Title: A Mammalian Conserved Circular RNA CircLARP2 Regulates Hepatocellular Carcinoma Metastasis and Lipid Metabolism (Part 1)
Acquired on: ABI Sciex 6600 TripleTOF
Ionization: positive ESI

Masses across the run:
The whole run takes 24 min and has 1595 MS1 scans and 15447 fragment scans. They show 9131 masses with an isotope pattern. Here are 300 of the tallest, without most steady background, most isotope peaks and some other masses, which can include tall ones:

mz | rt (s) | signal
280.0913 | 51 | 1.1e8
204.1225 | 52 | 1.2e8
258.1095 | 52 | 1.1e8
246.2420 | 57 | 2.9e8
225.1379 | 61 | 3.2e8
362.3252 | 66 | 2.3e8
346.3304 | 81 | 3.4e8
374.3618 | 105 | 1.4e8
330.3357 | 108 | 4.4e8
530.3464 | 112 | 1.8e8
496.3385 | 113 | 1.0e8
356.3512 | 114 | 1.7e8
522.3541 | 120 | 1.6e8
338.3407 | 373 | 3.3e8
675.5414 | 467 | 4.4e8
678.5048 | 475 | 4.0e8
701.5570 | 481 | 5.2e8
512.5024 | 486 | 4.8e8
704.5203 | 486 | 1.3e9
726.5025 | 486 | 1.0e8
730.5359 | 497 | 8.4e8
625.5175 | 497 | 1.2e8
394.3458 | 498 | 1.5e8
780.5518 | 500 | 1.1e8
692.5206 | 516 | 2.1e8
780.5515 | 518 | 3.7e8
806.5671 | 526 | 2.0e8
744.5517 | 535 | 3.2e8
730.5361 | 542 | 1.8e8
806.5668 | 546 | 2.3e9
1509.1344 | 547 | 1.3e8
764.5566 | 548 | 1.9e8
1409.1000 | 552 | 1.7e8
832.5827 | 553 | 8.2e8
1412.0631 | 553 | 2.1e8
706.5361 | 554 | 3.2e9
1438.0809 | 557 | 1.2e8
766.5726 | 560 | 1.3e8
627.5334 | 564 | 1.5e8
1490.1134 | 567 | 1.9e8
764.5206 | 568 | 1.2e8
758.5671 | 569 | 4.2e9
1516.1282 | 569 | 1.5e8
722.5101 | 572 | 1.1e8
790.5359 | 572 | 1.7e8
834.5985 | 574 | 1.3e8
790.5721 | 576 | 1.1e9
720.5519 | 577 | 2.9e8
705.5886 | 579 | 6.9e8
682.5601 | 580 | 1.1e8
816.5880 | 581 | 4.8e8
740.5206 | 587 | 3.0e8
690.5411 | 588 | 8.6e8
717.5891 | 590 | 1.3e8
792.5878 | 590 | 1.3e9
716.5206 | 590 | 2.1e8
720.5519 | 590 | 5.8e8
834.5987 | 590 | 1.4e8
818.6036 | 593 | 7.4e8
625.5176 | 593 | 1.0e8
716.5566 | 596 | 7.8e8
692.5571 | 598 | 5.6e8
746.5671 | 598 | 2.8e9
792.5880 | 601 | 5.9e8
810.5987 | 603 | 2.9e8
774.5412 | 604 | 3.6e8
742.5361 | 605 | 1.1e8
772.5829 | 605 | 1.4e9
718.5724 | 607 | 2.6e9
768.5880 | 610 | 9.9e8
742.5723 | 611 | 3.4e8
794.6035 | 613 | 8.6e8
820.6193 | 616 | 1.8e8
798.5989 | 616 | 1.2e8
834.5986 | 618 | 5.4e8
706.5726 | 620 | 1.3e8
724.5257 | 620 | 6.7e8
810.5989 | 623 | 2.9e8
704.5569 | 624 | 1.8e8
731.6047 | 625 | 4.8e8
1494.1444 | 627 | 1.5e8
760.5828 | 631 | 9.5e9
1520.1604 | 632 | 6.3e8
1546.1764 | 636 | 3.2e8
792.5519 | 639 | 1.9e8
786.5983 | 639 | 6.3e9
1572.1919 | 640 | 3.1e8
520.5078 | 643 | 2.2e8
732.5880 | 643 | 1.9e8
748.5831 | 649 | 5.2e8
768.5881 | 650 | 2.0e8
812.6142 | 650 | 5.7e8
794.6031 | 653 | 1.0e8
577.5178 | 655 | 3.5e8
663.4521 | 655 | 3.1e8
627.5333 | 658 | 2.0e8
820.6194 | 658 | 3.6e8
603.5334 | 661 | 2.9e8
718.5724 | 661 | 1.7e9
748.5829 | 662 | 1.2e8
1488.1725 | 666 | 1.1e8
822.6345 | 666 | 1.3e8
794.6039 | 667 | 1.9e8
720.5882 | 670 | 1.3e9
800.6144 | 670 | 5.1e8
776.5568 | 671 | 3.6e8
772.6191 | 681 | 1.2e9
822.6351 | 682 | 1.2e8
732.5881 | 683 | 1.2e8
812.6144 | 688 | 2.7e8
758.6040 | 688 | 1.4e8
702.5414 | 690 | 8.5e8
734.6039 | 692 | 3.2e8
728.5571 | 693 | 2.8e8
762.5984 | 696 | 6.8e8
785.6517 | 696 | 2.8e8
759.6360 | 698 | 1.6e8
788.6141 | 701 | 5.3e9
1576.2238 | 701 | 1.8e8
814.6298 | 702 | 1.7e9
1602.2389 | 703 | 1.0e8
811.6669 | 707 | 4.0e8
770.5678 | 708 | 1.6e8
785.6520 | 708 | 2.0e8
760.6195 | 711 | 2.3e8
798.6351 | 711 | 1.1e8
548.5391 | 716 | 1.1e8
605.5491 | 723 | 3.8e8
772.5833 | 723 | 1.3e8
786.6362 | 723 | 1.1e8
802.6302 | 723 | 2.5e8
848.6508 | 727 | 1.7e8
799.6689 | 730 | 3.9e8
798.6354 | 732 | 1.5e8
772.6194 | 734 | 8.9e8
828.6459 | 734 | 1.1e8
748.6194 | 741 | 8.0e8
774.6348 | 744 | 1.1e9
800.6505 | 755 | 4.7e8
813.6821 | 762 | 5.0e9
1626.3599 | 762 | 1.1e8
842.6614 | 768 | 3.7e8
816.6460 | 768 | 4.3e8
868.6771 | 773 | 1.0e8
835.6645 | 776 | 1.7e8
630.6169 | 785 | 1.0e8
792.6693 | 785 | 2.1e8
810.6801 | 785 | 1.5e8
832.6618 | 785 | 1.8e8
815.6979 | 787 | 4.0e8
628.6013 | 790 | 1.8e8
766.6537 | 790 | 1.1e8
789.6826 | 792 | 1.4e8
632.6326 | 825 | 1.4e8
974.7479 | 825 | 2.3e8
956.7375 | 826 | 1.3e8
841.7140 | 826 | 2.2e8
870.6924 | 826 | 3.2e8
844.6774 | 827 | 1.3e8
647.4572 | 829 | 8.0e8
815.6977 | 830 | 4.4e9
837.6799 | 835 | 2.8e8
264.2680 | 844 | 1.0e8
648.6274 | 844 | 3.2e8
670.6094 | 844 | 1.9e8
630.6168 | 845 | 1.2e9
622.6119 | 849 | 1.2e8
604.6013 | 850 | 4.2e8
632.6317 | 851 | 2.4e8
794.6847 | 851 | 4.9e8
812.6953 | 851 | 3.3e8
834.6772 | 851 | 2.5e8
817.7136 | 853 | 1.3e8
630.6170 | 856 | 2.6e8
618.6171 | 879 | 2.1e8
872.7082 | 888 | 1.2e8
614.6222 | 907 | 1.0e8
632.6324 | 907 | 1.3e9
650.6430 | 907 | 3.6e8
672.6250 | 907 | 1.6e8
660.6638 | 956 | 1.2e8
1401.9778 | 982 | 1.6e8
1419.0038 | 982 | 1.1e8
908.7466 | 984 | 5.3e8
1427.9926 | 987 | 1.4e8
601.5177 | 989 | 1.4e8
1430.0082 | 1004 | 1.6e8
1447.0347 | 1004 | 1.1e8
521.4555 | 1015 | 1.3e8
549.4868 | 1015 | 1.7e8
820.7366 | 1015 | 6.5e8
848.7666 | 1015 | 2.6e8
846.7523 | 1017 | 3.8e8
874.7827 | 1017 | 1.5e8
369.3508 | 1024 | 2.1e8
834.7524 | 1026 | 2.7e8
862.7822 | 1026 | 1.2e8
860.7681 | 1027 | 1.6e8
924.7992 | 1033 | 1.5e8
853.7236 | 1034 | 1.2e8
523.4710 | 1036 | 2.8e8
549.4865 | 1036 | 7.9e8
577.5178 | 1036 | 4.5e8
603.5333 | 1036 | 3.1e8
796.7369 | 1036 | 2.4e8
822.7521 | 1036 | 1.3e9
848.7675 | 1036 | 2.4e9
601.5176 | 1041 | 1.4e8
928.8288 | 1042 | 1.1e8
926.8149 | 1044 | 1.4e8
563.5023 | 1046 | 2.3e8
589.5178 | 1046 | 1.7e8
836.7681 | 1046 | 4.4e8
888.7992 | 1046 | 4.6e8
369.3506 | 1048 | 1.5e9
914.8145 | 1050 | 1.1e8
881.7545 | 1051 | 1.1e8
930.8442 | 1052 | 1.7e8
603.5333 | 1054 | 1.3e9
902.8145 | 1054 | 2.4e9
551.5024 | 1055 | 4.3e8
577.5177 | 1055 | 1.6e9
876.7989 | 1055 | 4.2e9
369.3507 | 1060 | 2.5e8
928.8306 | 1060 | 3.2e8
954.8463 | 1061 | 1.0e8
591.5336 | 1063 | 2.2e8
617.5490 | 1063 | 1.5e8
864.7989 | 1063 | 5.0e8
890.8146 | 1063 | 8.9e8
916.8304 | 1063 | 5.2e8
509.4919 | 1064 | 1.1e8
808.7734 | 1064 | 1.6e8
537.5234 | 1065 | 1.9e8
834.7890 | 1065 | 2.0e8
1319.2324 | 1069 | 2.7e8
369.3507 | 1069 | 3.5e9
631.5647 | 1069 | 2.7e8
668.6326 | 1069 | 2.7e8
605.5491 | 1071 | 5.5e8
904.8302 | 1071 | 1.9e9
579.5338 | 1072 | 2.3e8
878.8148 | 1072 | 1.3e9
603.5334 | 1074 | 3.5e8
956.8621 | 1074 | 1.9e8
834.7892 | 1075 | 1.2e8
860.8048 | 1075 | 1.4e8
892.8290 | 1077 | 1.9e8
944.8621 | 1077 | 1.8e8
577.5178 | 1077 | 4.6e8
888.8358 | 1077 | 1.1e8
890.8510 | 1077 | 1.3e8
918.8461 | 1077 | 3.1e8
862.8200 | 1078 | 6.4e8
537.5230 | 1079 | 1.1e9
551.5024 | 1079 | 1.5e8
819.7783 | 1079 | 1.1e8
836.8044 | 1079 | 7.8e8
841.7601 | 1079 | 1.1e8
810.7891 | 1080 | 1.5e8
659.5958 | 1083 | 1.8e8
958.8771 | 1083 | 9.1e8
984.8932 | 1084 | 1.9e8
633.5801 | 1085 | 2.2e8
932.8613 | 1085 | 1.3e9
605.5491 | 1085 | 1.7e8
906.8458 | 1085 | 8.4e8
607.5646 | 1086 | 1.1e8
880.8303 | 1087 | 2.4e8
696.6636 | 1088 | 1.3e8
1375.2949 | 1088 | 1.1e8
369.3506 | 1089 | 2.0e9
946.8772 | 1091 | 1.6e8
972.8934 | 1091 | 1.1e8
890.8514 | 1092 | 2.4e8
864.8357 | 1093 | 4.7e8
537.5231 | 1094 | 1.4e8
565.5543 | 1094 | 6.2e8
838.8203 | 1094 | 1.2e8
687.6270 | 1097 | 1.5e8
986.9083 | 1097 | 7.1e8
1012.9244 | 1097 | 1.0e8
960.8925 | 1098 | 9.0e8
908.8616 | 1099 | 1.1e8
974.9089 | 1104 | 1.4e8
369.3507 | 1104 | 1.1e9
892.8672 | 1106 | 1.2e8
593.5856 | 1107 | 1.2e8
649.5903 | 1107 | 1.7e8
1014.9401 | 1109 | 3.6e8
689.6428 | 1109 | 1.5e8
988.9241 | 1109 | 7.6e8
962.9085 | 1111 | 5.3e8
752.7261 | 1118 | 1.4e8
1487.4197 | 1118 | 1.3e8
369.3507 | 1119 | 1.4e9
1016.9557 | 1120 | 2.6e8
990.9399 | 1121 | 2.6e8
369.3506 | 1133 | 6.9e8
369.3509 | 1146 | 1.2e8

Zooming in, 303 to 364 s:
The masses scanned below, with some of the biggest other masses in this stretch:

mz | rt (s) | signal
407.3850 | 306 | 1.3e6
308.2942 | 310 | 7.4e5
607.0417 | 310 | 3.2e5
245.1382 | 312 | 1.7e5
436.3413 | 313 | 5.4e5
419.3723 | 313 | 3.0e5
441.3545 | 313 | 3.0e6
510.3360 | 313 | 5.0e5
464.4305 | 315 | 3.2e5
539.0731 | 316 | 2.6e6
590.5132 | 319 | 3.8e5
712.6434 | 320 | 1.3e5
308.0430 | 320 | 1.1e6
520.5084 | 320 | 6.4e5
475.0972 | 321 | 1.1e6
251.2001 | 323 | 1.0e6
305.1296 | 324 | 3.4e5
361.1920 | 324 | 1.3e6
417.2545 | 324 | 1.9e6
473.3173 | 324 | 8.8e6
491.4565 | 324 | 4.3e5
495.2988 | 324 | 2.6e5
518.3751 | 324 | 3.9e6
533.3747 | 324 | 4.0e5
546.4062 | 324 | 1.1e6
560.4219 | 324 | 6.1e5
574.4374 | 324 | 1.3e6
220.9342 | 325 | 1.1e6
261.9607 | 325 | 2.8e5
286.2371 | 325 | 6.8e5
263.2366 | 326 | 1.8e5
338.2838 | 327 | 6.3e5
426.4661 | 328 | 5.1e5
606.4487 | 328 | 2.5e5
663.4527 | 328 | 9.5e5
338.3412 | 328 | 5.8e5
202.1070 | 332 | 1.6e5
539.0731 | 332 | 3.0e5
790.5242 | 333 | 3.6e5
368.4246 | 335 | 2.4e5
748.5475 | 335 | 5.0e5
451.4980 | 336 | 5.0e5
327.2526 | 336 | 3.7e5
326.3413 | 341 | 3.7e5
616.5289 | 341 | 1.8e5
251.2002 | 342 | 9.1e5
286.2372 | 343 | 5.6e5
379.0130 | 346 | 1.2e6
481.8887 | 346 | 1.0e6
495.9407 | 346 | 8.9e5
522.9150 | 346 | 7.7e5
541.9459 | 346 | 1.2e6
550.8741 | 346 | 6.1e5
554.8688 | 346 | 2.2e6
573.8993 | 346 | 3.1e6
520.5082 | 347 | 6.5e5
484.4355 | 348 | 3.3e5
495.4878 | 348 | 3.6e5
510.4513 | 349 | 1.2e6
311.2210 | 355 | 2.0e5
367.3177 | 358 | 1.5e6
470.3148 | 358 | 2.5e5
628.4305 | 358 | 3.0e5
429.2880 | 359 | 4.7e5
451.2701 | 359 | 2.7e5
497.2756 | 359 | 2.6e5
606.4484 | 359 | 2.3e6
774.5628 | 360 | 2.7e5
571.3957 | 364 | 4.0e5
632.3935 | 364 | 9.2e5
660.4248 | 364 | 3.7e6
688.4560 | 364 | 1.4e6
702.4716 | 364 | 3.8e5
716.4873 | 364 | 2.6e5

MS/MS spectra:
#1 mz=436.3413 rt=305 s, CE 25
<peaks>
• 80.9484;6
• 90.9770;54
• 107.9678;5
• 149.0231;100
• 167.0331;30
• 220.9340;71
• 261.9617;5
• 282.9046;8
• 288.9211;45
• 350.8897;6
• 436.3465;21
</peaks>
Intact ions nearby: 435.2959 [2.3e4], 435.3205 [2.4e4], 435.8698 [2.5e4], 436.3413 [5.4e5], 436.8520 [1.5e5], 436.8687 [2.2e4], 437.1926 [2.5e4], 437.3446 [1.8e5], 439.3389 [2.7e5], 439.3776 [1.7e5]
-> Ion formula C26H46NO4+; adduct and structure open. Another ion of the same compound would help confirm this. Much of the strong signal is not assigned to this ion.

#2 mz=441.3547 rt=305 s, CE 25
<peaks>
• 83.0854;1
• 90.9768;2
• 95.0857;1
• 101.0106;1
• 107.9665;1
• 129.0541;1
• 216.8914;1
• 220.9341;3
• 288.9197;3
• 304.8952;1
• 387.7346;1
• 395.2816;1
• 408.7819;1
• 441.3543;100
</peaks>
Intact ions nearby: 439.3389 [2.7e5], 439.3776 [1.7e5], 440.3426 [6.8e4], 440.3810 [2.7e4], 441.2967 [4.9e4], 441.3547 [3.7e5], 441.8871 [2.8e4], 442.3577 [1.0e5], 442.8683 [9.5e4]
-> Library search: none. No formula scored well. Fragments with one fitting formula: 95.0857 C7H11+, 83.0854 C6H11+.

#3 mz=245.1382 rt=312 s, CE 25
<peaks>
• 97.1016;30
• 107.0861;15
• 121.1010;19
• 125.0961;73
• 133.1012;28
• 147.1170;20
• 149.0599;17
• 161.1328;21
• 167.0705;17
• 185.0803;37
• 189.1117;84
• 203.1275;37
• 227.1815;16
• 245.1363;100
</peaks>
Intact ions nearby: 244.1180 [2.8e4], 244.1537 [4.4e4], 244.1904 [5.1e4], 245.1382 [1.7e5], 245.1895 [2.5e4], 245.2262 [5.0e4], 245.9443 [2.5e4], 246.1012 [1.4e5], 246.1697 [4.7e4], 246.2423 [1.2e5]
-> Tentative composition C12H21O5+.
Annotated peaks:
  m/z 97.1016 C7H13+ (C5H8O5 lost)
  m/z 107.0861 C8H11+ (C4H10O5 lost)
  m/z 121.1010 C9H13+ (C3H8O5 lost)
  m/z 125.0961 C8H13O+ (C4H8O4 lost)
  m/z 133.1012 C10H13+
  m/z 147.1170 C11H15+
  m/z 149.0599 C9H9O2+
  m/z 167.0705 C9H11O3+
  m/z 185.0803 C9H13O4+ (C3H8O lost)
  m/z 189.1117 C9H17O4+ (C3H4O lost)
  m/z 203.1275 C10H19O4+ (C2H2O lost)
  m/z 245.1363 C12H21O5+ (precursor)

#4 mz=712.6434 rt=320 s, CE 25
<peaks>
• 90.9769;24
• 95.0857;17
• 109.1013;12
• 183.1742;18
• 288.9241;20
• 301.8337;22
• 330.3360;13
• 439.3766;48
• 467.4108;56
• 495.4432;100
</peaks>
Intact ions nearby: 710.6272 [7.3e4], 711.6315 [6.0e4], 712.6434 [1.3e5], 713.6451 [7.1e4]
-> Lipid: TG 40:0 (C43H82O6, [M+NH4]+). Only the total of carbons and double bonds is known.
Annotated peaks:
  m/z 95.0857 C7H11+
  m/z 109.1013 C8H13+
  m/z 183.1742 C12H23O+
  m/z 330.3360 C20H44NO2+
  m/z 467.4108 C29H55O4+

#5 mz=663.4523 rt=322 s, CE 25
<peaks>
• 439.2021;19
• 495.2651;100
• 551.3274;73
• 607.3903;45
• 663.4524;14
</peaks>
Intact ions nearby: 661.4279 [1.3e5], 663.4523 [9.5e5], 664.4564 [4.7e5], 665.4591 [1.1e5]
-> Neutral formula C42H63O4P ([M+H]+); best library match Tris(2,4-di-tert-butylphenyl)phosphate, SMILES CC(C)(C)c1ccc(OP(=O)(Oc2ccc(C(C)(C)C)cc2C(C)(C)C)Oc2ccc(C(C)(C)C)cc2C(C)(C)C)c(C(C)(C)C)c1. (Organic phosphoric acids and derivatives).
Annotated peaks:
  m/z 495.2651 C30H40O4P+ (C12H24 lost)
  m/z 551.3274 C34H48O4P+ (C8H16 lost)
  m/z 607.3903 C38H56O4P+ (C4H8 lost)
  m/z 663.4524 C42H64O4P+ (precursor)

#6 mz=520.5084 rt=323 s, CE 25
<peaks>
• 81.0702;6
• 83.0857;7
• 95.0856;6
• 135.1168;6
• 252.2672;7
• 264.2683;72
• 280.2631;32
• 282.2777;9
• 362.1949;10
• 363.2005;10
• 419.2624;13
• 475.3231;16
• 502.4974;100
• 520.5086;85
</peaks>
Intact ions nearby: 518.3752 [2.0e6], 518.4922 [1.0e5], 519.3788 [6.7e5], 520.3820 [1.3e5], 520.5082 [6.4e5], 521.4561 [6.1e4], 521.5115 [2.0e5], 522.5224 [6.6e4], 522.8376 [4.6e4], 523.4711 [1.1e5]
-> The fragments point to ceramide: Cer 18:1;O2/16:0, C34H67NO3, [M+H-H2O]+. Double-bond positions are not determined.
Annotated peaks:
  m/z 81.0702 C6H9+
  m/z 83.0857 C6H11+
  m/z 95.0856 C7H11+
  m/z 135.1168 C10H15+
  m/z 264.2683 C18H34N+
  m/z 280.2631 C18H34NO+
  m/z 502.4974 C34H64NO+ (H2O lost)
  m/z 520.5086 C34H66NO2+ (precursor)

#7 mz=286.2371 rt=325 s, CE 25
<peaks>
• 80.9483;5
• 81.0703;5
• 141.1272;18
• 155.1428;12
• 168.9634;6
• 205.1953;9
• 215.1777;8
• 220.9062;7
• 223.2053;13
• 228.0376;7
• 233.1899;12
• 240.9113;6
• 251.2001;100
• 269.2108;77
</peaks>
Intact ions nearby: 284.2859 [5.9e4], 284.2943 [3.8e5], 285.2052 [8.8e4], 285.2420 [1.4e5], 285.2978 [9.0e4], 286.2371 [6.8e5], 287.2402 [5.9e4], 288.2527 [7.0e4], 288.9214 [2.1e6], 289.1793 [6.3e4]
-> C16H32NO3+; most likely C16H28O3 as [M+NH4]+. No structure assigned.
Annotated peaks:
  m/z 81.0703 C6H9+
  m/z 141.1272 C9H17O+ (C7H15NO2 lost)
  m/z 155.1428 C10H19O+ (C6H13NO2 lost)
  m/z 205.1953 C15H25+
  m/z 223.2053 C15H27O+ (CH5NO2 lost)
  m/z 233.1899 C16H25O+ (2 H2O + NH3 lost)
  m/z 251.2001 C16H27O2+ (H2O + NH3 lost)
  m/z 269.2108 C16H29O3+ (NH3 lost)

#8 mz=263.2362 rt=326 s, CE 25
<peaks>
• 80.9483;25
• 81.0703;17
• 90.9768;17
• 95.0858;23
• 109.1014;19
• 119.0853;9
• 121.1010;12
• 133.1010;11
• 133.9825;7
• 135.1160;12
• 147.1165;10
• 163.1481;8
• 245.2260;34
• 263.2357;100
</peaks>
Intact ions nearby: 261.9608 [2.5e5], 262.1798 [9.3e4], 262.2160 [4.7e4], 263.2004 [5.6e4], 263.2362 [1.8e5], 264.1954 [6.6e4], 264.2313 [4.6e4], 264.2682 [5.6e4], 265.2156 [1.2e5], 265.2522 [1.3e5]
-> Ion formula C18H31O+; adduct and structure open.
Annotated peaks:
  m/z 81.0703 C6H9+ (C12H22O lost)
  m/z 95.0858 C7H11+ (C11H20O lost)
  m/z 109.1014 C8H13+ (C10H18O lost)
  m/z 119.0853 C9H11+ (C9H20O lost)
  m/z 121.1010 C9H13+ (C9H18O lost)
  m/z 133.1010 C10H13+ (C8H18O lost)
  m/z 135.1160 C10H15+ (C8H16O lost)
  m/z 147.1165 C11H15+ (C7H16O lost)
  m/z 163.1481 C12H19+ (C6H12O lost)
  m/z 245.2260 C18H29+ (H2O lost)
  m/z 263.2357 C18H31O+ (precursor)

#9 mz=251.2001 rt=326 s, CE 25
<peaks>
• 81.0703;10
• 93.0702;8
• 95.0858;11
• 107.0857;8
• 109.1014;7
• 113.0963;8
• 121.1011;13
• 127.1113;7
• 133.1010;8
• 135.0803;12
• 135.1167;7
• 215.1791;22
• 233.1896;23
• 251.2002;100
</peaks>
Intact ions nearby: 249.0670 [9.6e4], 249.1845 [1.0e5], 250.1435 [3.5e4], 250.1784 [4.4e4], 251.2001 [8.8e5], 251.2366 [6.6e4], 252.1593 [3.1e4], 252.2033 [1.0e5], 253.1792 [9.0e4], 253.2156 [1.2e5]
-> Ion formula C16H27O2+; adduct and structure open.
Annotated peaks:
  m/z 81.0703 C6H9+ (C10H18O2 lost)
  m/z 93.0702 C7H9+ (C9H18O2 lost)
  m/z 95.0858 C7H11+ (C9H16O2 lost)
  m/z 107.0857 C8H11+ (C8H16O2 lost)
  m/z 109.1014 C8H13+ (C8H14O2 lost)
  m/z 113.0963 C7H13O+ (C9H14O lost)
  m/z 121.1011 C9H13+ (C7H14O2 lost)
  m/z 127.1113 C8H15O+ (C8H12O lost)
  m/z 133.1010 C10H13+ (C6H14O2 lost)
  m/z 135.0803 C9H11O+ (C7H16O lost)
  m/z 135.1167 C10H15+ (C6H12O2 lost)
  m/z 215.1791 C16H23+ (2 H2O lost)
  m/z 233.1896 C16H25O+ (H2O lost)
  m/z 251.2002 C16H27O2+ (precursor)

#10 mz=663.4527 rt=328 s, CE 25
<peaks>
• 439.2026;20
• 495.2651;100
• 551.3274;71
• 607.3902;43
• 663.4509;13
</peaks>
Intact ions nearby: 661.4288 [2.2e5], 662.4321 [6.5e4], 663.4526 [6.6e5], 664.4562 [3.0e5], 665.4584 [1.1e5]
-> [M+H]+, C42H63O4P, CC(C)(C)c1ccc(OP(=O)(Oc2ccc(C(C)(C)C)cc2C(C)(C)C)Oc2ccc(C(C)(C)C)cc2C(C)(C)C)c(C(C)(C)C)c1, Tris(2,4-di-tert-butylphenyl)phosphate [level 2] No standard was run, so an isomer is possible. Compound class: Organic acids and derivatives / Organic phosphoric acids and derivatives.
Annotated peaks:
  m/z 439.2026 C26H32O4P+
  m/z 495.2651 C30H40O4P+ (C12H24 lost)
  m/z 551.3274 C34H48O4P+ (C8H16 lost)
  m/z 607.3902 C38H56O4P+ (C4H8 lost)
  m/z 663.4509 C42H64O4P+ (precursor)

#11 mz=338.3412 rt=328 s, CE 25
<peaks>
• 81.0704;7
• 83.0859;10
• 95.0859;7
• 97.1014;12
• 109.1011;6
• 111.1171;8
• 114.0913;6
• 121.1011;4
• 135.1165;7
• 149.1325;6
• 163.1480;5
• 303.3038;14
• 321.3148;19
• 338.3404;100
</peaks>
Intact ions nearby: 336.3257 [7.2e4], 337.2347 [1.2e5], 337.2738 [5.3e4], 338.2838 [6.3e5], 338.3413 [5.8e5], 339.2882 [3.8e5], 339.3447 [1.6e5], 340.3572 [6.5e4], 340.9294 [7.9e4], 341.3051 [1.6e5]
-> C22H44NO+; most likely C22H43NO as [M+H]+. No structure assigned. Likely class: Fatty Acyls.
Annotated peaks:
  m/z 81.0704 C6H9+
  m/z 83.0859 C6H11+
  m/z 95.0859 C7H11+
  m/z 97.1014 C7H13+
  m/z 109.1011 C8H13+
  m/z 111.1171 C8H15+
  m/z 114.0913 C6H12NO+
  m/z 121.1011 C9H13+
  m/z 135.1165 C10H15+
  m/z 149.1325 C11H17+
  m/z 163.1480 C12H19+
  m/z 303.3038 C22H39+ (H2O + NH3 lost)
  m/z 321.3148 C22H41O+ (NH3 lost)
  m/z 338.3404 C22H44NO+ (precursor)

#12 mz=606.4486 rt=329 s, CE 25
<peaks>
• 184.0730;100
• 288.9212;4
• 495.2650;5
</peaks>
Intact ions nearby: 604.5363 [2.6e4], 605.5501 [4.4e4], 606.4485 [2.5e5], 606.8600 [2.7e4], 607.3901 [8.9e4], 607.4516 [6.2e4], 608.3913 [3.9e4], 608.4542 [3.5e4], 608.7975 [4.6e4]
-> C32H65NO7P+; most likely C32H64NO7P as [M+H]+. No structure assigned. Likely class: Glycerophospholipids.
Annotated peaks:
  m/z 184.0730 C5H15NO4P+

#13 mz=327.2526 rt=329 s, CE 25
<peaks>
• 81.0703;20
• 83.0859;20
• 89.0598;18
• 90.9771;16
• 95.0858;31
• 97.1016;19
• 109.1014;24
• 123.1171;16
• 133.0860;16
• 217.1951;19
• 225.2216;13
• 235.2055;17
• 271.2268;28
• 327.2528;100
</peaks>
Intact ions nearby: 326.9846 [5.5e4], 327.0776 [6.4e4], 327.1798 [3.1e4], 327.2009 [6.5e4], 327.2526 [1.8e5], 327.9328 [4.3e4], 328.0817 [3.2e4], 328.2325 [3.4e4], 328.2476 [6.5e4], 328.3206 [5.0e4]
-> Ion formula C19H35O4+; adduct and structure open.
Annotated peaks:
  m/z 81.0703 C6H9+
  m/z 83.0859 C6H11+
  m/z 95.0858 C7H11+
  m/z 97.1016 C7H13+
  m/z 109.1014 C8H13+
  m/z 123.1171 C9H15+
  m/z 217.1951 C16H25+
  m/z 225.2216 C15H29O+ (C4H6O3 lost)
  m/z 235.2055 C16H27O+ (C3H8O3 lost)
  m/z 271.2268 C16H31O3+ (C3H4O lost)
  m/z 327.2528 C19H35O4+ (precursor)

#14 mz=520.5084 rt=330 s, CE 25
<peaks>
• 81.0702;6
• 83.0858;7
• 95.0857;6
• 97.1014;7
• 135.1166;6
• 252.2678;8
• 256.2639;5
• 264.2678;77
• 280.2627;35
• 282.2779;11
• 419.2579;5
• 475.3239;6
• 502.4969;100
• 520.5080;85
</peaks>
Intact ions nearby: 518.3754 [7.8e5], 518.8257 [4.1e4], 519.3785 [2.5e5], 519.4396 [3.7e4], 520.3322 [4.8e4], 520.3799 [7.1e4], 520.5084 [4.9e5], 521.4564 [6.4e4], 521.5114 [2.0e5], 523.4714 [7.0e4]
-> The fragments point to ceramide: Cer 18:1;O2/16:0, C34H67NO3, [M+H-H2O]+. Double-bond positions are not determined.
Annotated peaks:
  m/z 81.0702 C6H9+
  m/z 83.0858 C6H11+
  m/z 95.0857 C7H11+
  m/z 97.1014 C7H13+
  m/z 135.1166 C10H15+
  m/z 252.2678 C17H34N+
  m/z 256.2639 C16H34NO+
  m/z 264.2678 C18H34N+
  m/z 280.2627 C18H34NO+
  m/z 502.4969 C34H64NO+ (H2O lost)
  m/z 520.5080 C34H66NO2+ (precursor)

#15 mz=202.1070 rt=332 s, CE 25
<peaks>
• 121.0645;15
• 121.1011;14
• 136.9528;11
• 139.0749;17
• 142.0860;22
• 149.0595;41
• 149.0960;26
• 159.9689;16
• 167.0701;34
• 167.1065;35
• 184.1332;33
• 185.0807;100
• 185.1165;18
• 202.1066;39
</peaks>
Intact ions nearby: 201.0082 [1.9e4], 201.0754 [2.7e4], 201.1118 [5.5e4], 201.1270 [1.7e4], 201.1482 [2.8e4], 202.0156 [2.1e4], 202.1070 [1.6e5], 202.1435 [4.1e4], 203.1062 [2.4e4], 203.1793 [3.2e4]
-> Ion formula C9H16NO4+; adduct and structure open.
Annotated peaks:
  m/z 121.0645 C8H9O+
  m/z 139.0749 C8H11O2+ (CH5NO2 lost)
  m/z 149.0595 C9H9O2+ (2 H2O + NH3 lost)
  m/z 167.0701 C9H11O3+ (H2O + NH3 lost)
  m/z 185.0807 C9H13O4+ (NH3 lost)
  m/z 202.1066 C9H16NO4+ (precursor)

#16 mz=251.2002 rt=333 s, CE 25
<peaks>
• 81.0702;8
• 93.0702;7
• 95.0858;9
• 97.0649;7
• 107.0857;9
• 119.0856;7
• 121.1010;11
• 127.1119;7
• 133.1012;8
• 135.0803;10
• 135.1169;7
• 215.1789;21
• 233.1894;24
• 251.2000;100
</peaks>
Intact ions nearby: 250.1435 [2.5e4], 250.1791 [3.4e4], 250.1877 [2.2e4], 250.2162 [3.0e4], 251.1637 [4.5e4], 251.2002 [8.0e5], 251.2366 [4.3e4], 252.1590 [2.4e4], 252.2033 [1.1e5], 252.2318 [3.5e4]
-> Ion formula C16H27O2+; adduct and structure open.
Annotated peaks:
  m/z 81.0702 C6H9+ (C10H18O2 lost)
  m/z 93.0702 C7H9+ (C9H18O2 lost)
  m/z 95.0858 C7H11+ (C9H16O2 lost)
  m/z 97.0649 C6H9O+ (C10H18O lost)
  m/z 107.0857 C8H11+ (C8H16O2 lost)
  m/z 119.0856 C9H11+ (C7H16O2 lost)
  m/z 121.1010 C9H13+ (C7H14O2 lost)
  m/z 127.1119 C8H15O+ (C8H12O lost)
  m/z 133.1012 C10H13+ (C6H14O2 lost)
  m/z 135.0803 C9H11O+ (C7H16O lost)
  m/z 135.1169 C10H15+ (C6H12O2 lost)
  m/z 215.1789 C16H23+ (2 H2O lost)
  m/z 233.1894 C16H25O+ (H2O lost)
  m/z 251.2000 C16H27O2+ (precursor)

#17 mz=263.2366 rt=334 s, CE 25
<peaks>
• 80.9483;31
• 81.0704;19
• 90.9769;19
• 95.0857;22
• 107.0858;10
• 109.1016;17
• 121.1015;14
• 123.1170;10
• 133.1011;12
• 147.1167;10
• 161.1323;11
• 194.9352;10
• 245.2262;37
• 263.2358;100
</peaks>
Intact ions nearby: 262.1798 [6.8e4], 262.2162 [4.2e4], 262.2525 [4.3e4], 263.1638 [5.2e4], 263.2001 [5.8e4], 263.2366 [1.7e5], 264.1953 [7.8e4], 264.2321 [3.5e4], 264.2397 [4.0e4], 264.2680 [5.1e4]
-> Ion formula C18H31O+; adduct and structure open.
Annotated peaks:
  m/z 81.0704 C6H9+ (C12H22O lost)
  m/z 95.0857 C7H11+ (C11H20O lost)
  m/z 107.0858 C8H11+ (C10H20O lost)
  m/z 109.1016 C8H13+ (C10H18O lost)
  m/z 121.1015 C9H13+ (C9H18O lost)
  m/z 123.1170 C9H15+ (C9H16O lost)
  m/z 133.1011 C10H13+ (C8H18O lost)
  m/z 147.1167 C11H15+ (C7H16O lost)
  m/z 161.1323 C12H17+ (C6H14O lost)
  m/z 245.2262 C18H29+ (H2O lost)
  m/z 263.2358 C18H31O+ (precursor)

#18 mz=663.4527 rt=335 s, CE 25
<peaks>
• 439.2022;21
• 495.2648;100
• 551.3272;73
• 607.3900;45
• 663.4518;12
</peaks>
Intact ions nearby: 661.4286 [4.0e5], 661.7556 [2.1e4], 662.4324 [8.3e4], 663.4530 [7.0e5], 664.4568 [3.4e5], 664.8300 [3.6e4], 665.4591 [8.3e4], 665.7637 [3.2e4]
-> Level 2: Tris(2,4-di-tert-butylphenyl)phosphate | C42H63O4P | [M+H]+ | CC(C)(C)c1ccc(OP(=O)(Oc2ccc(C(C)(C)C)cc2C(C)(C)C)Oc2ccc(C(C)(C)C)cc2C(C)(C)C)c(C(C)(C)C)c1. Compound class: Organic acids and derivatives / Organic phosphoric acids and derivatives.
Annotated peaks:
  m/z 439.2022 C26H32O4P+
  m/z 495.2648 C30H40O4P+ (C12H24 lost)
  m/z 551.3272 C34H48O4P+ (C8H16 lost)
  m/z 607.3900 C38H56O4P+ (C4H8 lost)
  m/z 663.4518 C42H64O4P+ (precursor)

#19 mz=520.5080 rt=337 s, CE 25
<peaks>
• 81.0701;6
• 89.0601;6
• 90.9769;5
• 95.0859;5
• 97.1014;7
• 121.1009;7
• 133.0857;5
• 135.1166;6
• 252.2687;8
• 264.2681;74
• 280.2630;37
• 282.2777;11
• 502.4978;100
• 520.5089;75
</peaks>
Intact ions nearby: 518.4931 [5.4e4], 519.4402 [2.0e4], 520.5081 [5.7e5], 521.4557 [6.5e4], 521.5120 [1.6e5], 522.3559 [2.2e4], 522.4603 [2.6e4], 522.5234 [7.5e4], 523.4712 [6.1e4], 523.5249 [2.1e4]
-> [M+H-H2O]+ of Cer 18:1;O2/16:0, C34H67NO3 (rule-based lipid annotation). Double-bond positions are not determined.
Annotated peaks:
  m/z 81.0701 C6H9+
  m/z 95.0859 C7H11+
  m/z 97.1014 C7H13+
  m/z 121.1009 C9H13+
  m/z 135.1166 C10H15+
  m/z 252.2687 C17H34N+
  m/z 264.2681 C18H34N+
  m/z 280.2630 C18H34NO+
  m/z 502.4978 C34H64NO+ (H2O lost)
  m/z 520.5089 C34H66NO2+ (precursor)

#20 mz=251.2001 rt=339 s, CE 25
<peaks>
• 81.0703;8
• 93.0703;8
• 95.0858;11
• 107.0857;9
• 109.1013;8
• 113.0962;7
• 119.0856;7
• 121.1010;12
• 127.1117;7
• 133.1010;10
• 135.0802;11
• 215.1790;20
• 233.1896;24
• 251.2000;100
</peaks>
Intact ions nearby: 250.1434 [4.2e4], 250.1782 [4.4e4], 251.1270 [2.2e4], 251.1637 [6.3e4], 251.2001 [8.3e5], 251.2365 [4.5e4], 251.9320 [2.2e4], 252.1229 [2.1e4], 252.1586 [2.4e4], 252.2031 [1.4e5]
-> Ion formula C16H27O2+; adduct and structure open.
Annotated peaks:
  m/z 81.0703 C6H9+ (C10H18O2 lost)
  m/z 93.0703 C7H9+ (C9H18O2 lost)
  m/z 95.0858 C7H11+ (C9H16O2 lost)
  m/z 107.0857 C8H11+ (C8H16O2 lost)
  m/z 109.1013 C8H13+ (C8H14O2 lost)
  m/z 113.0962 C7H13O+ (C9H14O lost)
  m/z 119.0856 C9H11+ (C7H16O2 lost)
  m/z 121.1010 C9H13+ (C7H14O2 lost)
  m/z 127.1117 C8H15O+ (C8H12O lost)
  m/z 133.1010 C10H13+ (C6H14O2 lost)
  m/z 135.0802 C9H11O+ (C7H16O lost)
  m/z 215.1790 C16H23+ (2 H2O lost)
  m/z 233.1896 C16H25O+ (H2O lost)
  m/z 251.2000 C16H27O2+ (precursor)

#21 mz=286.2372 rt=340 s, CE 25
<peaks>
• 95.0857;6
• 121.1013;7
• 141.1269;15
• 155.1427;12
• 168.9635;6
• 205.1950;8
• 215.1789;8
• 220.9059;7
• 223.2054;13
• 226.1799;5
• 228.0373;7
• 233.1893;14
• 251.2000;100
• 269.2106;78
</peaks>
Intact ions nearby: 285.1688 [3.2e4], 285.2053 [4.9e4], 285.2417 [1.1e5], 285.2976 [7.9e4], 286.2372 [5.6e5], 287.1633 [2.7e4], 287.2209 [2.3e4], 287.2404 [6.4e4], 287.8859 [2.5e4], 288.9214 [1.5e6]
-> C16H32NO3+; most likely C16H28O3 as [M+NH4]+. No structure assigned.
Annotated peaks:
  m/z 95.0857 C7H11+ (C9H21NO3 lost)
  m/z 121.1013 C9H13+
  m/z 141.1269 C9H17O+ (C7H15NO2 lost)
  m/z 155.1427 C10H19O+ (C6H13NO2 lost)
  m/z 205.1950 C15H25+
  m/z 215.1789 C16H23+
  m/z 223.2054 C15H27O+ (CH5NO2 lost)
  m/z 226.1799 C13H24NO2+ (C3H8O lost)
  m/z 233.1893 C16H25O+ (2 H2O + NH3 lost)
  m/z 251.2000 C16H27O2+ (H2O + NH3 lost)
  m/z 269.2106 C16H29O3+ (NH3 lost)

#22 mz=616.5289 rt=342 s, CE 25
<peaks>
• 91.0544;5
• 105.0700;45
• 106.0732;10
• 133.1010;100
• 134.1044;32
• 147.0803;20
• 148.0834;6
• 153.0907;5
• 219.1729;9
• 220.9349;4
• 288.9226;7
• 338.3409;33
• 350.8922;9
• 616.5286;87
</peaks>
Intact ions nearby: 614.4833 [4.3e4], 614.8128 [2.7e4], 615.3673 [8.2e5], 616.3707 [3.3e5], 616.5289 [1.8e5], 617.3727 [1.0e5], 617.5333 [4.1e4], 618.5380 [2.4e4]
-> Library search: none. Ranked ion formulas (unconfirmed): C39H70NO4+, score 0.85. If C39H70NO4+: assigned product ions: 338.3409 C22H44NO+, 153.0907 C9H13O2+, 147.0803 C10H11O+, 133.1010 C10H13+, 105.0700 C8H9+, 91.0544 C7H7+. The spectrum may be mixed.

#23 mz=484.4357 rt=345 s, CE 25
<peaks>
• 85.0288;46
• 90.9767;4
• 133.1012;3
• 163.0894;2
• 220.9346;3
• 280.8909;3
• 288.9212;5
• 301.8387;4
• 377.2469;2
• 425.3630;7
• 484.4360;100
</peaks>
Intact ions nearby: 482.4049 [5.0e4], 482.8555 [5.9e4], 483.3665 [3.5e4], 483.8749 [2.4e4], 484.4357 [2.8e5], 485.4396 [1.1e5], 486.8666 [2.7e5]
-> Ion formula C29H58NO4+; adduct and structure open. Likely class: Fatty Acyls.
Annotated peaks:
  m/z 85.0288 C4H5O2+
  m/z 133.1012 C10H13+
  m/z 425.3630 C26H49O4+ (C3H9N lost)
  m/z 484.4360 C29H58NO4+ (precursor)

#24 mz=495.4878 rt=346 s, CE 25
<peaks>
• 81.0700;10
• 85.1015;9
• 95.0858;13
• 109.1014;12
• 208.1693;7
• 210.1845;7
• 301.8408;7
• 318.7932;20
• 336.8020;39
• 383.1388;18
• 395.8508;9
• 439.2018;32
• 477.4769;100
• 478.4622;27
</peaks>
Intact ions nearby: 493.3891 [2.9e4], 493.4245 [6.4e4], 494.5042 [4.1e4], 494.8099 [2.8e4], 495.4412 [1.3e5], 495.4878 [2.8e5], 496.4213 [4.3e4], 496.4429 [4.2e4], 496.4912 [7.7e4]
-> Tentative composition C31H63N2O2+.
Annotated peaks:
  m/z 81.0700 C6H9+
  m/z 85.1015 C6H13+
  m/z 95.0858 C7H11+
  m/z 109.1014 C8H13+
  m/z 208.1693 C13H22NO+
  m/z 210.1845 C13H24NO+
  m/z 477.4769 C31H61N2O+ (H2O lost)
  m/z 478.4622 C31H60NO2+ (NH3 lost)

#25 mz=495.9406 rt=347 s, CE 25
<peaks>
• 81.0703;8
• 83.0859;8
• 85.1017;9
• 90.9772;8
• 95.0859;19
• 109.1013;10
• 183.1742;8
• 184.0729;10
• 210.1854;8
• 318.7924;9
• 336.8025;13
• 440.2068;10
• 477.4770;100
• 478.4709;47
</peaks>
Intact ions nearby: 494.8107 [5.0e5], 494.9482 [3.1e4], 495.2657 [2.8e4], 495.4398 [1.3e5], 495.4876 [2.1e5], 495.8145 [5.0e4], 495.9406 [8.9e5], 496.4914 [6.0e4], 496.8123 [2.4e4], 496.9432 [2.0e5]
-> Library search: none. No formula scored well. Fragments with one fitting formula: 109.1013 C8H13+, 95.0859 C7H11+, 85.1017 C6H13+, 83.0859 C6H11+, 81.0703 C6H9+.

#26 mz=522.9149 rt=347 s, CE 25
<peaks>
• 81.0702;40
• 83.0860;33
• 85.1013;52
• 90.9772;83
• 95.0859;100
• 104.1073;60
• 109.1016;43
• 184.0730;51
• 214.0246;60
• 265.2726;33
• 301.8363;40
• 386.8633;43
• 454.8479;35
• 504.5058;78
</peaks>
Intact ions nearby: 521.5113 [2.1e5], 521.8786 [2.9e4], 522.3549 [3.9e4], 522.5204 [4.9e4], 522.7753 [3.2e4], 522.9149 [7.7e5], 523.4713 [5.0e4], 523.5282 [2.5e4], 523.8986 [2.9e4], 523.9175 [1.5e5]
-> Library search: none. No formula scored well. Fragments with one fitting formula: 109.1016 C8H13+, 104.1073 C5H14NO+, 95.0859 C7H11+, 85.1013 C6H13+, 83.0860 C6H11+, 81.0702 C6H9+.

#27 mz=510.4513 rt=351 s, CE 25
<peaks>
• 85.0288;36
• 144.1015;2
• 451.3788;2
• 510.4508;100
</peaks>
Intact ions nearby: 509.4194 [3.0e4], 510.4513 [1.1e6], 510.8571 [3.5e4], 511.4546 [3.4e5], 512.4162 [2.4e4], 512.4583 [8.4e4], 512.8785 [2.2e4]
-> acylcarnitine; CAR 24:1; C31H59NO4; [M+H]+. The chain is known only by its carbons and double bonds.
Annotated peaks:
  m/z 85.0288 C4H5O2+
  m/z 144.1015 C7H14NO2+
  m/z 451.3788 C28H51O4+ (C3H9N lost)
  m/z 510.4508 C31H60NO4+ (precursor)

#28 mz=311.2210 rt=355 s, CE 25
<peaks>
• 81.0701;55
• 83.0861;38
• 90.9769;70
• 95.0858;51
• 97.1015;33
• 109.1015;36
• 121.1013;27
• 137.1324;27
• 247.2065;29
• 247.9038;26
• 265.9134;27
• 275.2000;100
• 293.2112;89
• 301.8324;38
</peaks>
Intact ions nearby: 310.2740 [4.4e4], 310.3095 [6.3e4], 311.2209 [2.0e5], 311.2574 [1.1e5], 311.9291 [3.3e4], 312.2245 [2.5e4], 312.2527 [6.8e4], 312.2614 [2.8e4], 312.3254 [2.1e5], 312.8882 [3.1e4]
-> Ion formula C18H31O4+; adduct and structure open.
Annotated peaks:
  m/z 81.0701 C6H9+
  m/z 83.0861 C6H11+
  m/z 95.0858 C7H11+
  m/z 97.1015 C7H13+
  m/z 109.1015 C8H13+
  m/z 121.1013 C9H13+ (C9H18O4 lost)
  m/z 137.1324 C10H17+ (C8H14O4 lost)
  m/z 247.2065 C17H27O+ (CH2O2 + H2O lost)
  m/z 275.2000 C18H27O2+ (2 H2O lost)
  m/z 293.2112 C18H29O3+ (H2O lost)

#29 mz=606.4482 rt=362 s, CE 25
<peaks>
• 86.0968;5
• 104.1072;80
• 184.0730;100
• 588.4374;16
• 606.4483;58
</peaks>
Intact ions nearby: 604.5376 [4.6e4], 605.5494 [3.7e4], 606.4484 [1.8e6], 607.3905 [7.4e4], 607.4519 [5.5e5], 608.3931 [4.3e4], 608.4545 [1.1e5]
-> [M+H]+ of LPC 24:1, C32H64NO7P (rule-based lipid annotation). Double-bond position and branching are not determined.
Annotated peaks:
  m/z 86.0968 C5H12N+
  m/z 104.1072 C5H14NO+
  m/z 184.0730 C5H15NO4P+
  m/z 588.4374 C32H63NO6P+ (H2O lost)
  m/z 606.4483 C32H65NO7P+ (precursor)

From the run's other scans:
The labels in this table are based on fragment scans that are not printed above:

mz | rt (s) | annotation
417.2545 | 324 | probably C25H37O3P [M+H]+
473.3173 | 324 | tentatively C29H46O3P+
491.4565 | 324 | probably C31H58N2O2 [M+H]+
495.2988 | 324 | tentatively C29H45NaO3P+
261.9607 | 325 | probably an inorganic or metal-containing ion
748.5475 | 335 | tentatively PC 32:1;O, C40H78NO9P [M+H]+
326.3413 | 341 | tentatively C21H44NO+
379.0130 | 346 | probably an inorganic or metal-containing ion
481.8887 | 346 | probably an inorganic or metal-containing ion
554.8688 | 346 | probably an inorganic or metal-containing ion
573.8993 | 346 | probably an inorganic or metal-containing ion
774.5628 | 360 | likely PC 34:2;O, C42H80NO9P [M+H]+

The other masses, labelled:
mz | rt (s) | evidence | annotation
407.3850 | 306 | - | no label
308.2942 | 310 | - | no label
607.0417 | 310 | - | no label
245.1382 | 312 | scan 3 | tentatively C12H21O5+
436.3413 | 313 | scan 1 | probably C26H46NO4+ (the spectrum may be mixed)
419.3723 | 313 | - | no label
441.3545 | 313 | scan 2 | no label
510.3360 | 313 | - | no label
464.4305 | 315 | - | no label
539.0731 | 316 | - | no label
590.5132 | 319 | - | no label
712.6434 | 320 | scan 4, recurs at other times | TG 40:0, C43H82O6 [M+NH4]+ (perhaps background, or a peak's tail)
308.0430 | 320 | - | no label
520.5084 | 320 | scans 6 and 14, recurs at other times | Cer 18:1;O2/16:0, C34H67NO3 [M+H-H2O]+ (perhaps background, or a peak's tail)
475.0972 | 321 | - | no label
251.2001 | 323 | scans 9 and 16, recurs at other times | C16H27O2+ (perhaps background, or a peak's tail)
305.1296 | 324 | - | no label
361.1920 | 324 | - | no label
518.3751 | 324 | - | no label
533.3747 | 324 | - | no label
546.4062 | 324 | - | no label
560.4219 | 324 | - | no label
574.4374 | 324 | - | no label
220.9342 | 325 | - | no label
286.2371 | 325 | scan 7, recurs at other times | probably C16H28O3 [M+NH4]+ (perhaps background, or a peak's tail)
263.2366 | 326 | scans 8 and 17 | C18H31O+
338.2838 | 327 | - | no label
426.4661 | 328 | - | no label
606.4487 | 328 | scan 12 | probably C32H64NO7P [M+H]+
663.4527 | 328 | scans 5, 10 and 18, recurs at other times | putatively Tris(2,4-di-tert-butylphenyl)phosphate, C42H63O4P [M+H]+, usually a lab contaminant (perhaps background, or a peak's tail)
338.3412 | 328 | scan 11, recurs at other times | probably C22H43NO [M+H]+ (perhaps background, or a peak's tail)
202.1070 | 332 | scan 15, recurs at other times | C9H16NO4+ (perhaps background, or a peak's tail)
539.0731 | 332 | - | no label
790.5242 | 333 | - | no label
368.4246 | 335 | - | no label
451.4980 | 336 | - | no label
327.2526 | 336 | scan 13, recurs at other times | C19H35O4+ (perhaps background, or a peak's tail)
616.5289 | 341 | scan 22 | no label
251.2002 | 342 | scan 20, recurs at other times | C16H27O2+ (perhaps background, or a peak's tail)
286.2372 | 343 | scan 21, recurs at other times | probably C16H28O3 [M+NH4]+ (perhaps background, or a peak's tail)
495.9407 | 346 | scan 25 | no label
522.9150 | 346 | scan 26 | no label
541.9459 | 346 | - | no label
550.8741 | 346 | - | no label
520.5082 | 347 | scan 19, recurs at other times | Cer 18:1;O2/16:0, C34H67NO3 [M+H-H2O]+ (perhaps background, or a peak's tail)
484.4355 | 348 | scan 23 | C29H58NO4+
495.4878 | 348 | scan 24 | tentatively C31H63N2O2+
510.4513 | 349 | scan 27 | CAR 24:1, C31H59NO4 [M+H]+
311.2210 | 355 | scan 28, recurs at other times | C18H31O4+ (perhaps background, or a peak's tail)
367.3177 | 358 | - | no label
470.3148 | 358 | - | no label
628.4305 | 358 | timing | probably [M+Na]+ of the molecule that gives 606.4484 (LPC 24:1)
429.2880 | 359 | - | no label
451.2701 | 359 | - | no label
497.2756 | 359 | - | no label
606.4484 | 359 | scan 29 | LPC 24:1, C32H64NO7P [M+H]+
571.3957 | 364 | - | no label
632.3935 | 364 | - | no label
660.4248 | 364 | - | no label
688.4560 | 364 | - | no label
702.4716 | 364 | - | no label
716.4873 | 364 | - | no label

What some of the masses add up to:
- At 359 s, 2 masses probably come from one molecule, LPC 24:1 (C32H64NO7P): 606.4484 [M+H]+ and 628.4305 [M+Na]+.